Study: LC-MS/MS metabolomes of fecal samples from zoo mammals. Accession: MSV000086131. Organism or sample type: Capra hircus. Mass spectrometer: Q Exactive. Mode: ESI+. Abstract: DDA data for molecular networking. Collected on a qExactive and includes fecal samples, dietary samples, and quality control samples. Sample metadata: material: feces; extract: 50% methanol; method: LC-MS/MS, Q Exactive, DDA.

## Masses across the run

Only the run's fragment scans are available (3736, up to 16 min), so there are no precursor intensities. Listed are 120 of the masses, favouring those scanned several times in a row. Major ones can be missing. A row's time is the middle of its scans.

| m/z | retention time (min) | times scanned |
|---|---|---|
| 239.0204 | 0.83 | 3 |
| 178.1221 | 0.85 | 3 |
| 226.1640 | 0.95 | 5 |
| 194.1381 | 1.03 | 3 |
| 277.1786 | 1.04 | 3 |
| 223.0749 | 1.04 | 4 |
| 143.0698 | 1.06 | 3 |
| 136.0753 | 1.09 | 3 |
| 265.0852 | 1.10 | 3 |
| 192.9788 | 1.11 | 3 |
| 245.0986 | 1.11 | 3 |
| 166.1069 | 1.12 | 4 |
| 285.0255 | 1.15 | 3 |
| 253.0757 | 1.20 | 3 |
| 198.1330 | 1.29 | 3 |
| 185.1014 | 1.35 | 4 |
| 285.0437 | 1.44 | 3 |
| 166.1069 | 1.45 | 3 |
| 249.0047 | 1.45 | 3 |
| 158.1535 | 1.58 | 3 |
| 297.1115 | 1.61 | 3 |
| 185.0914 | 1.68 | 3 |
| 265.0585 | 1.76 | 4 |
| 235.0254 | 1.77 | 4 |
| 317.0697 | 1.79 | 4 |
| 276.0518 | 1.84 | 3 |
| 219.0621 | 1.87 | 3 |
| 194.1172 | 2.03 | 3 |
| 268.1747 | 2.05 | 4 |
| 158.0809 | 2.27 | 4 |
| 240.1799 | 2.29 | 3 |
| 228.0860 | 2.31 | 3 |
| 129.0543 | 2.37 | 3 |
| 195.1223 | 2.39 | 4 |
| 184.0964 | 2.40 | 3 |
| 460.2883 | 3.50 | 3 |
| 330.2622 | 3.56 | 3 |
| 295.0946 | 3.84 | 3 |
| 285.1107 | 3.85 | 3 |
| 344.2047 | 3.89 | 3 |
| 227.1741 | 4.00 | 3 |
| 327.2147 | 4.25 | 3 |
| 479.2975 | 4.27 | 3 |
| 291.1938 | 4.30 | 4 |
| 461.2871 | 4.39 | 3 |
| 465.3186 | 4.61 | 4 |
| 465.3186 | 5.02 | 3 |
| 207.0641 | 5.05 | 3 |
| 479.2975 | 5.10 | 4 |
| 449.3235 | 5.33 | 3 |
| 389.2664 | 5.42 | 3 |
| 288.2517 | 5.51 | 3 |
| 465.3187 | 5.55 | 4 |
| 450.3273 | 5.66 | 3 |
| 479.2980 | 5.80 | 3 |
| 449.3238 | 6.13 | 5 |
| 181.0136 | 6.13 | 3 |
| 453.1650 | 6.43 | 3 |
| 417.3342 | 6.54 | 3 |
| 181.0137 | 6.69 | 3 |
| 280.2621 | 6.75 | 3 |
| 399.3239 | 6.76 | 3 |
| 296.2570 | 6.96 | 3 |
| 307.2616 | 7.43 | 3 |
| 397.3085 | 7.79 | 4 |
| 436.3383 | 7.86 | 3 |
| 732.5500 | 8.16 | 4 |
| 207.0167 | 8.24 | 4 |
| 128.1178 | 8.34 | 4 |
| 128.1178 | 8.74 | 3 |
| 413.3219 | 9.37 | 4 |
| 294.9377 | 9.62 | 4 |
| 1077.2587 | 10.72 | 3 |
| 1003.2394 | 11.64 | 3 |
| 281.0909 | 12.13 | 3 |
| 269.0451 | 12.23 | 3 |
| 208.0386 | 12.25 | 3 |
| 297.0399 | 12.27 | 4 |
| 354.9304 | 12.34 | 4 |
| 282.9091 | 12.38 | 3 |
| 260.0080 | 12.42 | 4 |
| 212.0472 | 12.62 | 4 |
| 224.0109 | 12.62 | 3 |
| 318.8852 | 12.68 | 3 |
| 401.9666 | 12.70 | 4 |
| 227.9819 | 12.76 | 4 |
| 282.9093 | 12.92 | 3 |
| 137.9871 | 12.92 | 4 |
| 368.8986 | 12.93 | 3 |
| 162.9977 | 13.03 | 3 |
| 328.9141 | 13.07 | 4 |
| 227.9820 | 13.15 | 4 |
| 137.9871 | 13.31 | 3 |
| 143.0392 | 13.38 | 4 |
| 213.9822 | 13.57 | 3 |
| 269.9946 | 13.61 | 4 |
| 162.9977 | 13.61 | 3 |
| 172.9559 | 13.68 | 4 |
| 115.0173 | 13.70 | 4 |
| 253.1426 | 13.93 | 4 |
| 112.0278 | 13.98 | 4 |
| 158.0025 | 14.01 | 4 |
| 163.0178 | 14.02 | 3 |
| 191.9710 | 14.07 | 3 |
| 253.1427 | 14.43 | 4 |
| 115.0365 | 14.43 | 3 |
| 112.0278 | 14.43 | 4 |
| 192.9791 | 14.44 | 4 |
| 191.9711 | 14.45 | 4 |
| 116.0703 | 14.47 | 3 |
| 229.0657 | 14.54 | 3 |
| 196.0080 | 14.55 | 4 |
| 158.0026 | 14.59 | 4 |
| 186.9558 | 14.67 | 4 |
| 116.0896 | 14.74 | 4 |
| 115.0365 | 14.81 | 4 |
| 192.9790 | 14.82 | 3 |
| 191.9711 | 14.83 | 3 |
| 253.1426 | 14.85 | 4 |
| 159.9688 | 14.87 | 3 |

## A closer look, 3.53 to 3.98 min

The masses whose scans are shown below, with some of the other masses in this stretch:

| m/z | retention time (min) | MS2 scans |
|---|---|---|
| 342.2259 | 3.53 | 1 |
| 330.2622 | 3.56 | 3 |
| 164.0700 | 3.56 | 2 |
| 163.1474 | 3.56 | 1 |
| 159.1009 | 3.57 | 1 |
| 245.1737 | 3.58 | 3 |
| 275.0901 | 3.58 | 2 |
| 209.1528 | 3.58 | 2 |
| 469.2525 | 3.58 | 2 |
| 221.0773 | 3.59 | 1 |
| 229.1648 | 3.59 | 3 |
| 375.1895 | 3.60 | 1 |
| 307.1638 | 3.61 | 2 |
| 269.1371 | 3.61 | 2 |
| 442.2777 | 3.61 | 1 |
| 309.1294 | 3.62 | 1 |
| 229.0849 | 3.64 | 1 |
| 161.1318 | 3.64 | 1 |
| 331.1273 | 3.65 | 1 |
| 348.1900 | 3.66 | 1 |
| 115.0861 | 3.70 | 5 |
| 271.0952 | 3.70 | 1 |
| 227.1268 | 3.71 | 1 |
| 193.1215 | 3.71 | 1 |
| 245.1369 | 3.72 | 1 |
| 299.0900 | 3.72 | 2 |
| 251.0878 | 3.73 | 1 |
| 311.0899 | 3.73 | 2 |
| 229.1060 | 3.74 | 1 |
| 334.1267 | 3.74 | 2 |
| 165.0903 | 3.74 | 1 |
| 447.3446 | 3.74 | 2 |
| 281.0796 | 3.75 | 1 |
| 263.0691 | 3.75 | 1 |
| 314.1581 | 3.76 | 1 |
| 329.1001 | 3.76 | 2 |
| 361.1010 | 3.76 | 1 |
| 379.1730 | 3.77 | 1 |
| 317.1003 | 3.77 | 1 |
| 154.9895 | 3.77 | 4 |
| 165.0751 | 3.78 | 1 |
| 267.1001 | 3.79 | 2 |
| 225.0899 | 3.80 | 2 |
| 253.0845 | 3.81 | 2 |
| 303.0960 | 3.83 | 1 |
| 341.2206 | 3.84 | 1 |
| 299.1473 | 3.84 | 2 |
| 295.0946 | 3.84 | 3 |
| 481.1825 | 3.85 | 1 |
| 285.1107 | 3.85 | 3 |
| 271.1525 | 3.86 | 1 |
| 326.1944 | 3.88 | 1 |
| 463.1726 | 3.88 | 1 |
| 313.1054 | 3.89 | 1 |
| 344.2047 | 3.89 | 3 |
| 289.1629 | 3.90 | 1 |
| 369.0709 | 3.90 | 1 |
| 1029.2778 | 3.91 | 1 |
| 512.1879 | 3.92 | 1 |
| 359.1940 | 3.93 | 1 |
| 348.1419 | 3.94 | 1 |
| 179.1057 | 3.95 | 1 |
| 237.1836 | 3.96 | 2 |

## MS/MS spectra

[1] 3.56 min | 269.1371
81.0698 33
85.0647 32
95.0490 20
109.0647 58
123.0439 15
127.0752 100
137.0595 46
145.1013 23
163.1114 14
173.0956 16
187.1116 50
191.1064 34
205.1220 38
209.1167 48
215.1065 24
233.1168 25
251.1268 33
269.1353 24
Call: The ion is C14H21O5+.
Peak formulas, by exact mass: 81.0698 C6H9+ loss of C8H12O5 | 85.0647 C5H9O+ loss of C9H12O4 | 95.0490 C6H7O+ loss of C8H14O4 | 109.0647 C7H9O+ loss of C7H12O4 | 123.0439 C7H7O2+ loss of C7H14O3 | 127.0752 C7H11O2+ loss of C7H10O3 | 137.0595 C8H9O2+ loss of C6H12O3 | 145.1013 C11H13+ loss of C3H8O5 | 163.1114 C11H15O+ loss of C3H6O4 | 173.0956 C12H13O+ | 187.1116 C13H15O+ | 191.1064 C12H15O2+ loss of C2H6O3 | 205.1220 C13H17O2+ loss of CH2O2 + H2O | 209.1167 C12H17O3+ loss of C2H4O2 | 215.1065 C14H15O2+ loss of 3 H2O | 233.1168 C14H17O3+ loss of 2 H2O | 251.1268 C14H19O4+ loss of H2O | 269.1353 precursor

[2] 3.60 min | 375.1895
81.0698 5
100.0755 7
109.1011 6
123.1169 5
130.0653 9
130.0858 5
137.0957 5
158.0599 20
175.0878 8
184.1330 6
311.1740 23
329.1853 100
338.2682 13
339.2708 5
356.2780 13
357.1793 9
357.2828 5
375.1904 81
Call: Ion C20H27N2O5+, likely [M+H]+ of C20H26N2O5; structure open.
Peak formulas, by exact mass: 81.0698 C6H9+ | 100.0755 C5H10NO+ | 109.1011 C8H13+ | 123.1169 C9H15+ | 130.0653 C9H8N+ | 130.0858 C6H12NO2+ | 137.0957 C9H13O+ | 158.0599 C10H8NO+ | 184.1330 C10H18NO2+ loss of C10H9NO3 | 311.1740 C19H23N2O2+ loss of CH2O2 + H2O | 329.1853 C19H25N2O3+ loss of CH2O2 | 357.1793 C20H25N2O4+ loss of H2O | 375.1904 precursor

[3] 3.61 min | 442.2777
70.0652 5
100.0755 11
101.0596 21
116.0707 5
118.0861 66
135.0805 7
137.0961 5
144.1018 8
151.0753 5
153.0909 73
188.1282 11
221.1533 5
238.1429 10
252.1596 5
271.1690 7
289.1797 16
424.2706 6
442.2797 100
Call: Tentative composition C23H40NO7+.
Peak formulas, by exact mass: 70.0652 C4H8N+ | 100.0755 C5H10NO+ | 101.0596 C5H9O2+ | 116.0707 C5H10NO2+ | 118.0861 C5H12NO2+ | 135.0805 C9H11O+ | 137.0961 C9H13O+ | 144.1018 C7H14NO2+ | 151.0753 C9H11O2+ | 153.0909 C9H13O2+ | 188.1282 C9H18NO3+ | 221.1533 C14H21O2+ | 238.1429 C13H20NO3+ | 252.1596 C14H22NO3+ loss of C9H18O4 | 424.2706 C23H38NO6+ loss of H2O | 442.2797 precursor

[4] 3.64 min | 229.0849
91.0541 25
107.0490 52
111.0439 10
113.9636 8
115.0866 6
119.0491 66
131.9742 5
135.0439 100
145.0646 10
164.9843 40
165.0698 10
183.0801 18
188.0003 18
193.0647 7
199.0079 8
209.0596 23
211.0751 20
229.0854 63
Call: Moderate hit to Resveratrol, Oc1ccc(C=Cc2cc(O)cc(O)c2)cc1; C14H12O3 as [M+H]+. The formula is firmer than the structure.
Peak formulas, by exact mass: 91.0541 C7H7+ loss of C7H6O3 | 107.0490 C7H7O+ loss of C7H6O2 | 111.0439 C6H7O2+ loss of C8H6O | 119.0491 C8H7O+ loss of C6H6O2 | 135.0439 C8H7O2+ loss of C6H6O | 145.0646 C10H9O+ loss of C4H4O2 | 165.0698 C13H9+ loss of CH2O2 + H2O | 183.0801 C13H11O+ loss of CH2O2 | 193.0647 C14H9O+ loss of 2 H2O | 211.0751 C14H11O2+ loss of H2O | 229.0854 precursor

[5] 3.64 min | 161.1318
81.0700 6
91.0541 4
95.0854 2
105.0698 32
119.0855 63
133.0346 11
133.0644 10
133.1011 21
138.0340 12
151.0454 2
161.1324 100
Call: The ion is C12H17+.
Peak formulas, by exact mass: 81.0700 C6H9+ loss of C6H8 | 91.0541 C7H7+ loss of C5H10 | 105.0698 C8H9+ loss of C4H8 | 119.0855 C9H11+ loss of C3H6 | 133.1011 C10H13+ loss of C2H4 | 161.1324 precursor
Candidates for C12H18O [M+H-H2O]+, with the chance of each: CC1(C)C2CC=C(C3(O)CC3)C1C2, p=6% | 2-ethenyl-6-ethylidenebicyclo[2.2.2]octan-2-ol, C=CC1(O)CC2CCC1C(=CC)C2, p=6% | other, p=88%

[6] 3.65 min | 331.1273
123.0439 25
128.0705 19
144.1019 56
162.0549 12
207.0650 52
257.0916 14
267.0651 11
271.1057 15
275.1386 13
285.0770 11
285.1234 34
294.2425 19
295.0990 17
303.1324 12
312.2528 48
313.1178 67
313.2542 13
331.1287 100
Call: Tentative composition C17H19N2O5+.
Peak formulas, by exact mass: 123.0439 C7H7O2+ | 128.0705 C6H10NO2+ | 144.1019 C7H14NO2+ loss of C10H5NO3 | 162.0549 C9H8NO2+ loss of C8H11NO3 | 207.0650 C11H11O4+ loss of C6H8N2O | 257.0916 C14H13N2O3+ loss of C3H6O2 | 267.0651 C16H11O4+ | 275.1386 C15H19N2O3+ loss of C2O2 | 285.1234 C16H17N2O3+ loss of CH2O2 | 303.1324 C16H19N2O4+ loss of CO | 313.1178 C17H17N2O4+ loss of H2O | 331.1287 precursor

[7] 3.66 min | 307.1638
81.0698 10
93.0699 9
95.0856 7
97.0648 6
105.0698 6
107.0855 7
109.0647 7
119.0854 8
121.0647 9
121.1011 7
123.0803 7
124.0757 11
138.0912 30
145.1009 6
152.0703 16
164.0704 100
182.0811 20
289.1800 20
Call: Tentative composition C16H23N2O4+.
Peak formulas, by exact mass: 81.0698 C6H9+ | 93.0699 C7H9+ | 95.0856 C7H11+ | 97.0648 C6H9O+ | 105.0698 C8H9+ | 107.0855 C8H11+ | 109.0647 C7H9O+ loss of C9H14N2O3 | 119.0854 C9H11+ loss of C7H12N2O4 | 121.0647 C8H9O+ loss of C8H14N2O3 | 121.1011 C9H13+ loss of C7H10N2O4 | 123.0803 C8H11O+ loss of C8H12N2O3 | 124.0757 C7H10NO+ loss of C9H13NO3 | 138.0912 C8H12NO+ loss of C8H11NO3 | 145.1009 C11H13+ loss of C5H10N2O4 | 152.0703 C8H10NO2+ loss of C8H13NO2 | 164.0704 C9H10NO2+ loss of C7H13NO2 | 182.0811 C9H12NO3+ loss of C7H11NO

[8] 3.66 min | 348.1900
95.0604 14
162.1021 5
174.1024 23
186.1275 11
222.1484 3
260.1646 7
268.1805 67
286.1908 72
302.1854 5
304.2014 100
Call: Tentative composition C18H26N3O4+. This ion alone may not settle the call.
Peak formulas, by exact mass: 95.0604 C5H7N2+ | 162.1021 C9H12N3+ loss of C9H14O4 | 174.1024 C10H12N3+ loss of C8H14O4 | 186.1275 C13H16N+ loss of C5H10N2O4 | 260.1646 C16H22NO2+ loss of C2H4N2O2 | 268.1805 C17H22N3+ loss of CH4O4 | 286.1908 C17H24N3O+ loss of CH2O3 | 302.1854 C17H24N3O2+ loss of CH2O2 | 304.2014 C17H26N3O2+ loss of CO2

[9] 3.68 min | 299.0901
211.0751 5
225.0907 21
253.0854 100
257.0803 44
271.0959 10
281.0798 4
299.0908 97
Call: The ion is C17H15O5+.
Peak formulas, by exact mass: 211.0751 C14H11O2+ loss of C3H4O3 | 225.0907 C15H13O2+ loss of C2H2O3 | 253.0854 C16H13O3+ loss of CH2O2 | 257.0803 C15H13O4+ loss of C2H2O | 271.0959 C16H15O4+ loss of CO | 281.0798 C17H13O4+ loss of H2O | 299.0908 precursor

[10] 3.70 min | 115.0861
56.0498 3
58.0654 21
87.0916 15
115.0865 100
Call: Tentatively 1,3-Dimethyl-2-imidazolidinone, CN1CCN(C)C1=O (C5H10N2O, [M+H]+).
Peak formulas, by exact mass: 56.0498 C3H6N+ loss of C2H5NO | 58.0654 C3H8N+ loss of C2H3NO | 87.0916 C4H11N2+ loss of CO | 115.0865 precursor
Candidates for C5H10N2O [M+H]+, with the chance of each: 1,3-Dimethyl-2-imidazolidinone, CN1CCN(C)C1=O, p=68% | 1-methylpiperazin-2-one, CN1CCNCC1=O, p=7% | other, p=25%

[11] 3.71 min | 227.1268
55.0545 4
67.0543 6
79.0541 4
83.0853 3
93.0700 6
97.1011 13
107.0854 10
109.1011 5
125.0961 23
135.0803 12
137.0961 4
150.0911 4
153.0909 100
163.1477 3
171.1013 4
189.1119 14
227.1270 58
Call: The ion is C12H19O4+.
Peak formulas, by exact mass: 67.0543 C5H7+ loss of C7H12O4 | 93.0700 C7H9+ loss of C5H10O4 | 97.1011 C7H13+ loss of C5H6O4 | 107.0854 C8H11+ loss of C4H8O4 | 109.1011 C8H13+ loss of C4H6O4 | 125.0961 C8H13O+ loss of C4H6O3 | 135.0803 C9H11O+ loss of C3H8O3 | 137.0961 C9H13O+ loss of C3H6O3 | 153.0909 C9H13O2+ loss of C3H6O2 | 189.1119 C9H17O4+ loss of C3H2 | 227.1270 precursor

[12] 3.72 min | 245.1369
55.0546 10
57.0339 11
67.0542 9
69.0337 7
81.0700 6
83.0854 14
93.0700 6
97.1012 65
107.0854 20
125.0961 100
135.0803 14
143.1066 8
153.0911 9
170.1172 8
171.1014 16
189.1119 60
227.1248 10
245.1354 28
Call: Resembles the [M+H]+ spectrum of Diethyl 2-methyl-3-oxosuccinate (CCOC(=O)C(=O)C(C)C(=O)OCC, m/z 203.0914); the precursor differs by +C3H6. 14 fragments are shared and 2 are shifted. That gives C12H20O5 ([M+H]+). Treat the relationship as a lead only.
Peak formulas, by exact mass: 55.0546 C4H7+ loss of C8H14O5 | 57.0339 C3H5O+ loss of C9H16O4 | 67.0542 C5H7+ loss of C7H14O5 | 69.0337 C4H5O+ loss of C8H16O4 | 81.0700 C6H9+ loss of C6H12O5 | 83.0854 C6H11+ loss of C6H10O5 | 93.0700 C7H9+ loss of C5H12O5 | 97.1012 C7H13+ loss of C5H8O5 | 107.0854 C8H11+ loss of C4H10O5 | 125.0961 C8H13O+ loss of C4H8O4 | 135.0803 C9H11O+ | 153.0911 C9H13O2+ loss of C3H8O3 | 171.1014 C9H15O3+ loss of C3H6O2 | 189.1119 C9H17O4+ loss of C3H4O | 245.1354 precursor

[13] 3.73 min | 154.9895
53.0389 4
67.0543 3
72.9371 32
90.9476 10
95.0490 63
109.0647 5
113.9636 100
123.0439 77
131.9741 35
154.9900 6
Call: Probably not a sample metabolite as such: iron adduct ion, FeC4H7N2O+.

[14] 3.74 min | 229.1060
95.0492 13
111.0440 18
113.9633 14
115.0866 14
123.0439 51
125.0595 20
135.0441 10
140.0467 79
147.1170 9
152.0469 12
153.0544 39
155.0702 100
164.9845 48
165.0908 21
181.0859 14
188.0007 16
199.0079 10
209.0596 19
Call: Ion C11H17O5+, likely [M+H]+ of C11H16O5; structure open.
Peak formulas, by exact mass: 95.0492 C6H7O+ loss of C5H10O4 | 111.0440 C6H7O2+ loss of C5H10O3 | 123.0439 C7H7O2+ loss of C4H10O3 | 125.0595 C7H9O2+ loss of C4H8O3 | 135.0441 C8H7O2+ | 140.0467 C7H8O3+• | 152.0469 C8H8O3+• | 153.0544 C8H9O3+ loss of C3H8O2 | 155.0702 C8H11O3+ loss of C3H6O2 | 165.0908 C10H13O2+ loss of CH2O2 + H2O | 181.0859 C10H13O3+ loss of CH4O2
Candidates for C11H16O5 [M+H]+, with the chance of each: 3-(2,6-dimethoxyphenoxy)propane-1,2-diol, COc1cccc(OC)c1OCC(O)CO, p=48% | 3-(2,3-dimethoxyphenoxy)propane-1,2-diol, COc1cccc(OCC(O)CO)c1OC, p=5% | other, p=47%

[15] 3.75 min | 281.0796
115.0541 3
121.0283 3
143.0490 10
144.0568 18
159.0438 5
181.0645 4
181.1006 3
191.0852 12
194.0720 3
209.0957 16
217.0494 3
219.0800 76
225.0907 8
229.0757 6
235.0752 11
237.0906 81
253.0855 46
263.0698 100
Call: The ion is C17H13O4+. Class: Naphthalenes.
Peak formulas, by exact mass: 143.0490 C10H7O+ loss of C7H6O3 | 144.0568 C10H8O+• | 159.0438 C10H7O2+ loss of C7H6O2 | 191.0852 C15H11+ loss of C2H2O4 | 209.0957 C15H13O+ loss of C2O3 | 219.0800 C16H11O+ loss of CH2O3 | 225.0907 C15H13O2+ loss of C2O2 | 235.0752 C16H11O2+ loss of CH2O2 | 237.0906 C16H13O2+ loss of CO2 | 253.0855 C16H13O3+ loss of CO | 263.0698 C17H11O3+ loss of H2O

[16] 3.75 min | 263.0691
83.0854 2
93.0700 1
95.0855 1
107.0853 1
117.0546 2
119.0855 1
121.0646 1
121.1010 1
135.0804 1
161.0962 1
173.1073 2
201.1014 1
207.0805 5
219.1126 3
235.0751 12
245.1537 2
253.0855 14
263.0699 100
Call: Tentative composition C17H11O3+.

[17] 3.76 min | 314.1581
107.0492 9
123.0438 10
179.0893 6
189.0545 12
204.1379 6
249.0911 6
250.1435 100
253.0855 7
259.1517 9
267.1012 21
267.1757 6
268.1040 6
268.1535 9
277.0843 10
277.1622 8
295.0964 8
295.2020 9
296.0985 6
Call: Ion C15H24NO6+, likely [M+H]+ of C15H23NO6; structure open. Class: Carboxylic acids and derivatives.
Peak formulas, by exact mass: 107.0492 C7H7O+ | 123.0438 C7H7O2+ loss of C8H17NO4 | 204.1379 C13H18NO+ loss of C2H6O5 | 250.1435 C14H20NO3+ loss of CH2O2 + H2O | 268.1535 C14H22NO4+ loss of CH2O2

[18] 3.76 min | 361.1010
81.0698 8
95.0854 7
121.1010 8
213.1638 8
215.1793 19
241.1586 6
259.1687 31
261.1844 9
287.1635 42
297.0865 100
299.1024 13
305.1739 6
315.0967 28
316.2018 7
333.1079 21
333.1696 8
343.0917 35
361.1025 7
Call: Ion C17H17N2O7+, likely [M+H]+ of C17H16N2O7; structure open.
Peak formulas, by exact mass: 81.0698 C6H9+ | 95.0854 C7H11+ | 121.1010 C9H13+ | 297.0865 C16H13N2O4+ loss of CH2O2 + H2O | 299.1024 C16H15N2O4+ loss of CH2O3 | 315.0967 C16H15N2O5+ loss of CH2O2 | 333.1079 C16H17N2O6+ loss of CO | 343.0917 C17H15N2O6+ loss of H2O | 361.1025 precursor

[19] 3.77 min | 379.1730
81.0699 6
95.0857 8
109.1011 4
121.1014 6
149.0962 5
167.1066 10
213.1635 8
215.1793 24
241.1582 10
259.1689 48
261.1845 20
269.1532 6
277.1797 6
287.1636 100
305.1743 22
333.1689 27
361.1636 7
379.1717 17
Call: Ion C20H27O7+, likely [M+H]+ of C20H26O7; structure open.
Peak formulas, by exact mass: 81.0699 C6H9+ | 95.0857 C7H11+ | 109.1011 C8H13+ | 121.1014 C9H13+ | 149.0962 C10H13O+ | 167.1066 C10H15O2+ | 213.1635 C16H21+ loss of C4H6O7 | 215.1793 C16H23+ loss of C4H4O7 | 241.1582 C17H21O+ loss of C3H6O6 | 259.1689 C17H23O2+ loss of C3H4O5 | 261.1845 C17H25O2+ loss of C3H2O5 | 269.1532 C18H21O2+ loss of C2H6O5 | 277.1797 C17H25O3+ loss of C3H2O4 | 287.1636 C18H23O3+ loss of C2H4O4 | 305.1743 C18H25O4+ loss of C2H2O3 | 333.1689 C19H25O5+ loss of CH2O2 | 361.1636 C20H25O6+ loss of H2O | 379.1717 precursor
Candidates for C20H26O7 [M+H]+, with the chance of each: gibberellin A17, C=C1CC23CC1(O)CCC2C1(C(=O)O)CCCC(C)(C(=O)O)C1C3C(=O)O, p=8% | Viburspiran, CCCCCC1C2C(=O)OC(=O)C23CCC12C(=O)OC(=O)C2CC(C)C3O, p=8% | other, p=84%

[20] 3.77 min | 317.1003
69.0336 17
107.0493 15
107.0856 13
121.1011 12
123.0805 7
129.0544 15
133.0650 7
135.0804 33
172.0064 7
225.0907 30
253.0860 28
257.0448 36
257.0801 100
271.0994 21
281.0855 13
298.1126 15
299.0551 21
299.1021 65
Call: The ion is C17H17O6+.
Peak formulas, by exact mass: 69.0336 C4H5O+ | 107.0493 C7H7O+ | 107.0856 C8H11+ | 121.1011 C9H13+ loss of C8H4O6 | 123.0805 C8H11O+ loss of C9H6O5 | 129.0544 C6H9O3+ loss of C11H8O3 | 133.0650 C9H9O+ loss of C8H8O5 | 135.0804 C9H11O+ loss of C8H6O5 | 225.0907 C15H13O2+ loss of C2H4O4 | 253.0860 C16H13O3+ loss of CH2O2 + H2O | 257.0448 C14H9O5+ loss of C3H8O | 257.0801 C15H13O4+ loss of C2H4O2

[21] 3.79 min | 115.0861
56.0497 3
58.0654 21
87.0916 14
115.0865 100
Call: Tentatively 1,3-Dimethyl-2-imidazolidinone, CN1CCN(C)C1=O (C5H10N2O, [M+H]+).
Peak formulas, by exact mass: 56.0497 C3H6N+ loss of C2H5NO | 58.0654 C3H8N+ loss of C2H3NO | 87.0916 C4H11N2+ loss of CO | 115.0865 precursor
Candidates for C5H10N2O [M+H]+, with the chance of each: 1,3-Dimethyl-2-imidazolidinone, CN1CCN(C)C1=O, p=68% | 1-methylpiperazin-2-one, CN1CCNCC1=O, p=7% | other, p=25%

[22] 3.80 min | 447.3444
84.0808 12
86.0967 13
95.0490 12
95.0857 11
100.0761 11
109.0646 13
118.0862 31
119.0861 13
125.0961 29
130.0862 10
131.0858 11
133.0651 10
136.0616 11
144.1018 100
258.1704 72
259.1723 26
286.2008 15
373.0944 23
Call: Small ions: 144.1018 C7H14NO2+, 136.0616 C5H6N5+, 131.0858 C10H11+, 130.0862 C6H12NO2+, 125.0961 C8H13O+, 119.0861 C9H11+, 118.0862 C5H12NO2+, 109.0646 C7H9O+, 100.0761 C5H10NO+, 95.0857 C7H11+, 95.0490 C6H7O+, 86.0967 C5H12N+, 84.0808 C5H10N+. Formula: undetermined. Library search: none.

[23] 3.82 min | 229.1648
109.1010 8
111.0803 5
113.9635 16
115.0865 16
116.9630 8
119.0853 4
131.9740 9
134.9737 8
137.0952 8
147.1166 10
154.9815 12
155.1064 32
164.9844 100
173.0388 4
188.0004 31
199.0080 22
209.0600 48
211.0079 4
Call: The ion is C10H21N4O2+. This scan alone may not settle the call.

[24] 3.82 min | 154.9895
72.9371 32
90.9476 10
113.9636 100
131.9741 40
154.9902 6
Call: Likely inorganic or metal-containing ion.

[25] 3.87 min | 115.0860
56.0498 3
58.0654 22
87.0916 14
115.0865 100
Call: Tentatively 1,3-Dimethyl-2-imidazolidinone, CN1CCN(C)C1=O (C5H10N2O, [M+H]+).
Peak formulas, by exact mass: 56.0498 C3H6N+ loss of C2H5NO | 58.0654 C3H8N+ loss of C2H3NO | 87.0916 C4H11N2+ loss of CO | 115.0865 precursor
Candidates for C5H10N2O [M+H]+, with the chance of each: 1,3-Dimethyl-2-imidazolidinone, CN1CCN(C)C1=O, p=68% | 1-methylpiperazin-2-one, CN1CCNCC1=O, p=7% | other, p=25%

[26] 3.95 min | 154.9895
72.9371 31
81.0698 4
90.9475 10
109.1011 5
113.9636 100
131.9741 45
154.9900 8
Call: Likely inorganic or metal-containing ion.

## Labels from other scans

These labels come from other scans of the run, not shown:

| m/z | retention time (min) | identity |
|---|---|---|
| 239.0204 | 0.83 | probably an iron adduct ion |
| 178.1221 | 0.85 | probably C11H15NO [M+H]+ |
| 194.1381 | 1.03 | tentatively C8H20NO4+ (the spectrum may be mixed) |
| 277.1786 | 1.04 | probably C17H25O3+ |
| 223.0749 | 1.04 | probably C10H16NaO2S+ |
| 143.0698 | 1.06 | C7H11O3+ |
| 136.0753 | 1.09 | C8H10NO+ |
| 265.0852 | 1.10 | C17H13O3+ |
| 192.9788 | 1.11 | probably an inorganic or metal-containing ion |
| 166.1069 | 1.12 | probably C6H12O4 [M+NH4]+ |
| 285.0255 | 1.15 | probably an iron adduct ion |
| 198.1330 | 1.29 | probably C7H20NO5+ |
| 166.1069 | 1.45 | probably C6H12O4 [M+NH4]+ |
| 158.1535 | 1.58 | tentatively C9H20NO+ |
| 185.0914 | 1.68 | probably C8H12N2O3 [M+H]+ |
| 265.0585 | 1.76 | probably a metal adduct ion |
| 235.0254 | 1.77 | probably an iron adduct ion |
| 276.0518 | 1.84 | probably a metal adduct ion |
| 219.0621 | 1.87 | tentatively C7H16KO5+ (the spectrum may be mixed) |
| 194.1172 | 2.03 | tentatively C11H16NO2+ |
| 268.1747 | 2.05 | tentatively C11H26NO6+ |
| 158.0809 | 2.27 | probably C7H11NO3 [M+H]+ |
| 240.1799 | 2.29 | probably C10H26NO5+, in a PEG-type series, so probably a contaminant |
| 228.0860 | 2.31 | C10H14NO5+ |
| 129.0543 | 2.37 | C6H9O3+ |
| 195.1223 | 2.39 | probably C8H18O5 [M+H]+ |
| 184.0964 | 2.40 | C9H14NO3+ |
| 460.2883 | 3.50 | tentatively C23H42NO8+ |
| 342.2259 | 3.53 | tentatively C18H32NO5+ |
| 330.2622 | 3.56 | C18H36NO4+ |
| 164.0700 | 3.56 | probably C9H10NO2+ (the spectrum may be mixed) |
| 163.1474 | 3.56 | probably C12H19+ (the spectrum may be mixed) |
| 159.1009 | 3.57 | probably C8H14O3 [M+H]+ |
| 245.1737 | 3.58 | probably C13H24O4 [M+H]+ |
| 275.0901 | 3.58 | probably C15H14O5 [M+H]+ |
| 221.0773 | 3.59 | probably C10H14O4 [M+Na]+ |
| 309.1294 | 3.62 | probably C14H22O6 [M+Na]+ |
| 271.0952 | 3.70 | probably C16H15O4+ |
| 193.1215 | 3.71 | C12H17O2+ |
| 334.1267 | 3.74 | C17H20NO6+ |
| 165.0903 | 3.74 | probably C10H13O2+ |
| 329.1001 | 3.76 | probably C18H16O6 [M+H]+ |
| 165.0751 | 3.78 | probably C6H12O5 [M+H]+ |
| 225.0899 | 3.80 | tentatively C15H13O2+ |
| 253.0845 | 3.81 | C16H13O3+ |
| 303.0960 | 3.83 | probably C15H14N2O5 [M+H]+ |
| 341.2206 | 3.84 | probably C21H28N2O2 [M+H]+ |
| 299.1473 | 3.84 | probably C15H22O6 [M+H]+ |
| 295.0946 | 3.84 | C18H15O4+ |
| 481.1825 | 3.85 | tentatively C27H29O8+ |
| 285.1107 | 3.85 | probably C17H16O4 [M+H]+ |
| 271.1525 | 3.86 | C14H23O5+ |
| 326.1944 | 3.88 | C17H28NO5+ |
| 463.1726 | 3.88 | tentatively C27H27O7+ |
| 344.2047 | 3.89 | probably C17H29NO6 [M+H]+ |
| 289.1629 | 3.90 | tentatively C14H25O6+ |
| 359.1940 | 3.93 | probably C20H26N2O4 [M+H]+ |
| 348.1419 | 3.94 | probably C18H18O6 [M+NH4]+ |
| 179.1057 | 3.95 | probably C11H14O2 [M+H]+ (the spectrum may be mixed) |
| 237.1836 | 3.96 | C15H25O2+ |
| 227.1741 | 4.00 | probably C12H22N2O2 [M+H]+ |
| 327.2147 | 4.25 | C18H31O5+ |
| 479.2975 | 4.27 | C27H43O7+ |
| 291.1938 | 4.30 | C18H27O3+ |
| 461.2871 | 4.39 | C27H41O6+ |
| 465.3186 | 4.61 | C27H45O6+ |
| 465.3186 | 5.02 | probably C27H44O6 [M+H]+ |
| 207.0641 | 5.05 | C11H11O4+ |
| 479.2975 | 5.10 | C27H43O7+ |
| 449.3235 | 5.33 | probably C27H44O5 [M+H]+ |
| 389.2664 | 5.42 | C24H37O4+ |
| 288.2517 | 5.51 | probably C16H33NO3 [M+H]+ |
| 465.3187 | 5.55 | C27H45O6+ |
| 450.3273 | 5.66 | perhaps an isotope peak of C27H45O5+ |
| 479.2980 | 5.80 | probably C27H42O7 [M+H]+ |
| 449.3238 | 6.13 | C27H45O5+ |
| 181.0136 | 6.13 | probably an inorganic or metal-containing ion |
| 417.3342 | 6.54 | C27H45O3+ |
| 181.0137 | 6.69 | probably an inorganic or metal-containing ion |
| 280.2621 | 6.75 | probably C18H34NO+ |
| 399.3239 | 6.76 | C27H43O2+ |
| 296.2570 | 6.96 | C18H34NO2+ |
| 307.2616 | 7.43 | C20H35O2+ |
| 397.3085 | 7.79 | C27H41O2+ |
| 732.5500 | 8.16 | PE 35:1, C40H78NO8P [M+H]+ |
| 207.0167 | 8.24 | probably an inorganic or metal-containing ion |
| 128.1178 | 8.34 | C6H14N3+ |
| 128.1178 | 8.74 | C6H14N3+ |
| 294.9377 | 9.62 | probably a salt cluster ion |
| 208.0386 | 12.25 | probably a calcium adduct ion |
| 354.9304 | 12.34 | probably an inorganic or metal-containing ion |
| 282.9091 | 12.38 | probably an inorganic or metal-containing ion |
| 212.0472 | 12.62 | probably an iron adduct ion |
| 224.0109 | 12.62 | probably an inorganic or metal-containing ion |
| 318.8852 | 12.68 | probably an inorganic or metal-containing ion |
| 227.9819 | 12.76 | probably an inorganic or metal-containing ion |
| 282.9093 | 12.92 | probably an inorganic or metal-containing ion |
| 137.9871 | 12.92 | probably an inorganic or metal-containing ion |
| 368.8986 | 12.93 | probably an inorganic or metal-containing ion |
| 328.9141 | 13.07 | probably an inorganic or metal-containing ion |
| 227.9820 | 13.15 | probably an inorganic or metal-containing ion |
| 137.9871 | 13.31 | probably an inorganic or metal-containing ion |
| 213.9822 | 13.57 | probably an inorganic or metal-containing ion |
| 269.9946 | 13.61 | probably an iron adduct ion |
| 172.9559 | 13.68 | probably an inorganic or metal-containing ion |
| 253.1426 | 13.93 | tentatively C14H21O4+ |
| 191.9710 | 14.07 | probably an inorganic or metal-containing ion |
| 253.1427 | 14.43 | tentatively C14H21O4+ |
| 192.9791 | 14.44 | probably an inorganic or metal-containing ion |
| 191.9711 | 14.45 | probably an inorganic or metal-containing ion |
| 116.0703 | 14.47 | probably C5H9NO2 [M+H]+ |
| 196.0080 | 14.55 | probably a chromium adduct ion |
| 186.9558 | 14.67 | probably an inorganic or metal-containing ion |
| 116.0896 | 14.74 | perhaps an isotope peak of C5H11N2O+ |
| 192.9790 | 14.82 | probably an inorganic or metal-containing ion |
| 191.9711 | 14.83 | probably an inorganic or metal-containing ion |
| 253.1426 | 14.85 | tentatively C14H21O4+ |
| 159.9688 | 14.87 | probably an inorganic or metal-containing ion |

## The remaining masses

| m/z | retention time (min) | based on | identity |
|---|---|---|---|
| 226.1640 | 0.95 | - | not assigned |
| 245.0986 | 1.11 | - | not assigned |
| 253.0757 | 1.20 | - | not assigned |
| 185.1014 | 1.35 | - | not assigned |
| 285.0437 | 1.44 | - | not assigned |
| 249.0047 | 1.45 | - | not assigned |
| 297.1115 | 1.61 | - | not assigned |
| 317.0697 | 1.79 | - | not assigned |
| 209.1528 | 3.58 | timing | probably [M+H-2H2O]+ of the molecule that gives 245.1737 (C13H24O4) |
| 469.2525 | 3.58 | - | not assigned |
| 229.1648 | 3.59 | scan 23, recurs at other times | probably C10H21N4O2+ (perhaps background, or a peak's tail) |
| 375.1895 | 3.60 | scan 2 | probably C20H26N2O5 [M+H]+ |
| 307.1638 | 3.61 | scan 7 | tentatively C16H23N2O4+ |
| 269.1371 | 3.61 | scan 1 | C14H21O5+ |
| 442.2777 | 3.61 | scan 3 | tentatively C23H40NO7+ |
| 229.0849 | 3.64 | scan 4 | tentatively Resveratrol or an isomer, C14H12O3 [M+H]+ |
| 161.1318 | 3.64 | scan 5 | C12H17+ |
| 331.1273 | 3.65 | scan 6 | tentatively C17H19N2O5+ |
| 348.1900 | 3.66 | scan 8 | tentatively C18H26N3O4+ |
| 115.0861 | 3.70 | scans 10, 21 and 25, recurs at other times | tentatively 1,3-Dimethyl-2-imidazolidinone, C5H10N2O [M+H]+ (perhaps background, or a peak's tail) |
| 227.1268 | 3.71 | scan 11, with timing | probably [M+H-H2O]+ of the molecule that gives 245.1369 (C12H20O5) |
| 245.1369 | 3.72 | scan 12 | probably C12H20O5 [M+H]+ |
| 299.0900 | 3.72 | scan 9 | C17H15O5+ |
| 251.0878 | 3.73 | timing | probably [M+Na]+ of the molecule that gives 229.1060 (C11H16O5) |
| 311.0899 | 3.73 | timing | probably [M+H-H2O]+ of the molecule that gives 329.1001 (C18H16O6) |
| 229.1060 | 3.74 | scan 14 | probably C11H16O5 [M+H]+ |
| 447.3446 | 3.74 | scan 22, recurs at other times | not assigned (perhaps background, or a peak's tail) |
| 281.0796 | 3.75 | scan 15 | C17H13O4+ |
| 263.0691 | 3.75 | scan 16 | tentatively C17H11O3+ |
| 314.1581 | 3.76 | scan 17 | probably C15H23NO6 [M+H]+ |
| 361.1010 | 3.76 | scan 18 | probably C17H16N2O7 [M+H]+ |
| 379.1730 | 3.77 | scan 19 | probably C20H26O7 [M+H]+ |
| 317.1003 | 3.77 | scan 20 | C17H17O6+ |
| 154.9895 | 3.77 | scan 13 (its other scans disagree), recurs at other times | probably an iron adduct ion (perhaps background, or a peak's tail) |
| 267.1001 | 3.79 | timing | probably [M+H-H2O]+ of the molecule that gives 285.1107 (C17H16O4) |
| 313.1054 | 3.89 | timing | probably [M+H-H2O]+ of the molecule that gives 348.1419 (C18H18O6) |
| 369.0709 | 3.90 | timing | probably [M+K]+ of the molecule that gives 348.1419 (C18H18O6) |
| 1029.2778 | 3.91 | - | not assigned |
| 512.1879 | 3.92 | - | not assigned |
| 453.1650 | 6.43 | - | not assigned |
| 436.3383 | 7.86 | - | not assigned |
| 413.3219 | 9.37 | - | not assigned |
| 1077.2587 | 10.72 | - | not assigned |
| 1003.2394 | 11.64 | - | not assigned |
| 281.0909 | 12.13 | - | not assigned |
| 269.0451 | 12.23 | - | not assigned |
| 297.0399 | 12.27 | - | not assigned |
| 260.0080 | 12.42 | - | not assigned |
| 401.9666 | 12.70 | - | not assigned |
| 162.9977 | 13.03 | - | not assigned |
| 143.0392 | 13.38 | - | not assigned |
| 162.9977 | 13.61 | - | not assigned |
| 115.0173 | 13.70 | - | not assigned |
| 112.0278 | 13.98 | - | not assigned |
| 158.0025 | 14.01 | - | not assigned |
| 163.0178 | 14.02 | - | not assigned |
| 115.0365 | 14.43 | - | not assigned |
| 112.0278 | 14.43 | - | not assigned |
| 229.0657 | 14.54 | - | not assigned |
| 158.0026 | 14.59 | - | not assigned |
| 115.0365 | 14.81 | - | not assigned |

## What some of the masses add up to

- At 3.58 min, 2 masses probably come from one molecule, C13H24O4: 245.1737 [M+H]+ and 209.1528 [M+H-2H2O]+.
- At 3.72 min, 2 masses probably come from one molecule, C12H20O5: 245.1369 [M+H]+ and 227.1268 [M+H-H2O]+.
- At 3.74 min, 2 masses probably come from one molecule, C11H16O5: 229.1060 [M+H]+ and 251.0878 [M+Na]+.
- At 3.76 min, 2 masses probably come from one molecule, C18H16O6: 329.1001 [M+H]+ and 311.0899 [M+H-H2O]+.
- At 3.85 min, 2 masses probably come from one molecule, C17H16O4: 285.1107 [M+H]+ and 267.1001 [M+H-H2O]+.
- At 3.94 min, 3 masses probably come from one molecule, C18H18O6: 348.1419 [M+NH4]+, 369.0709 [M+K]+ and 313.1054 [M+H-H2O]+.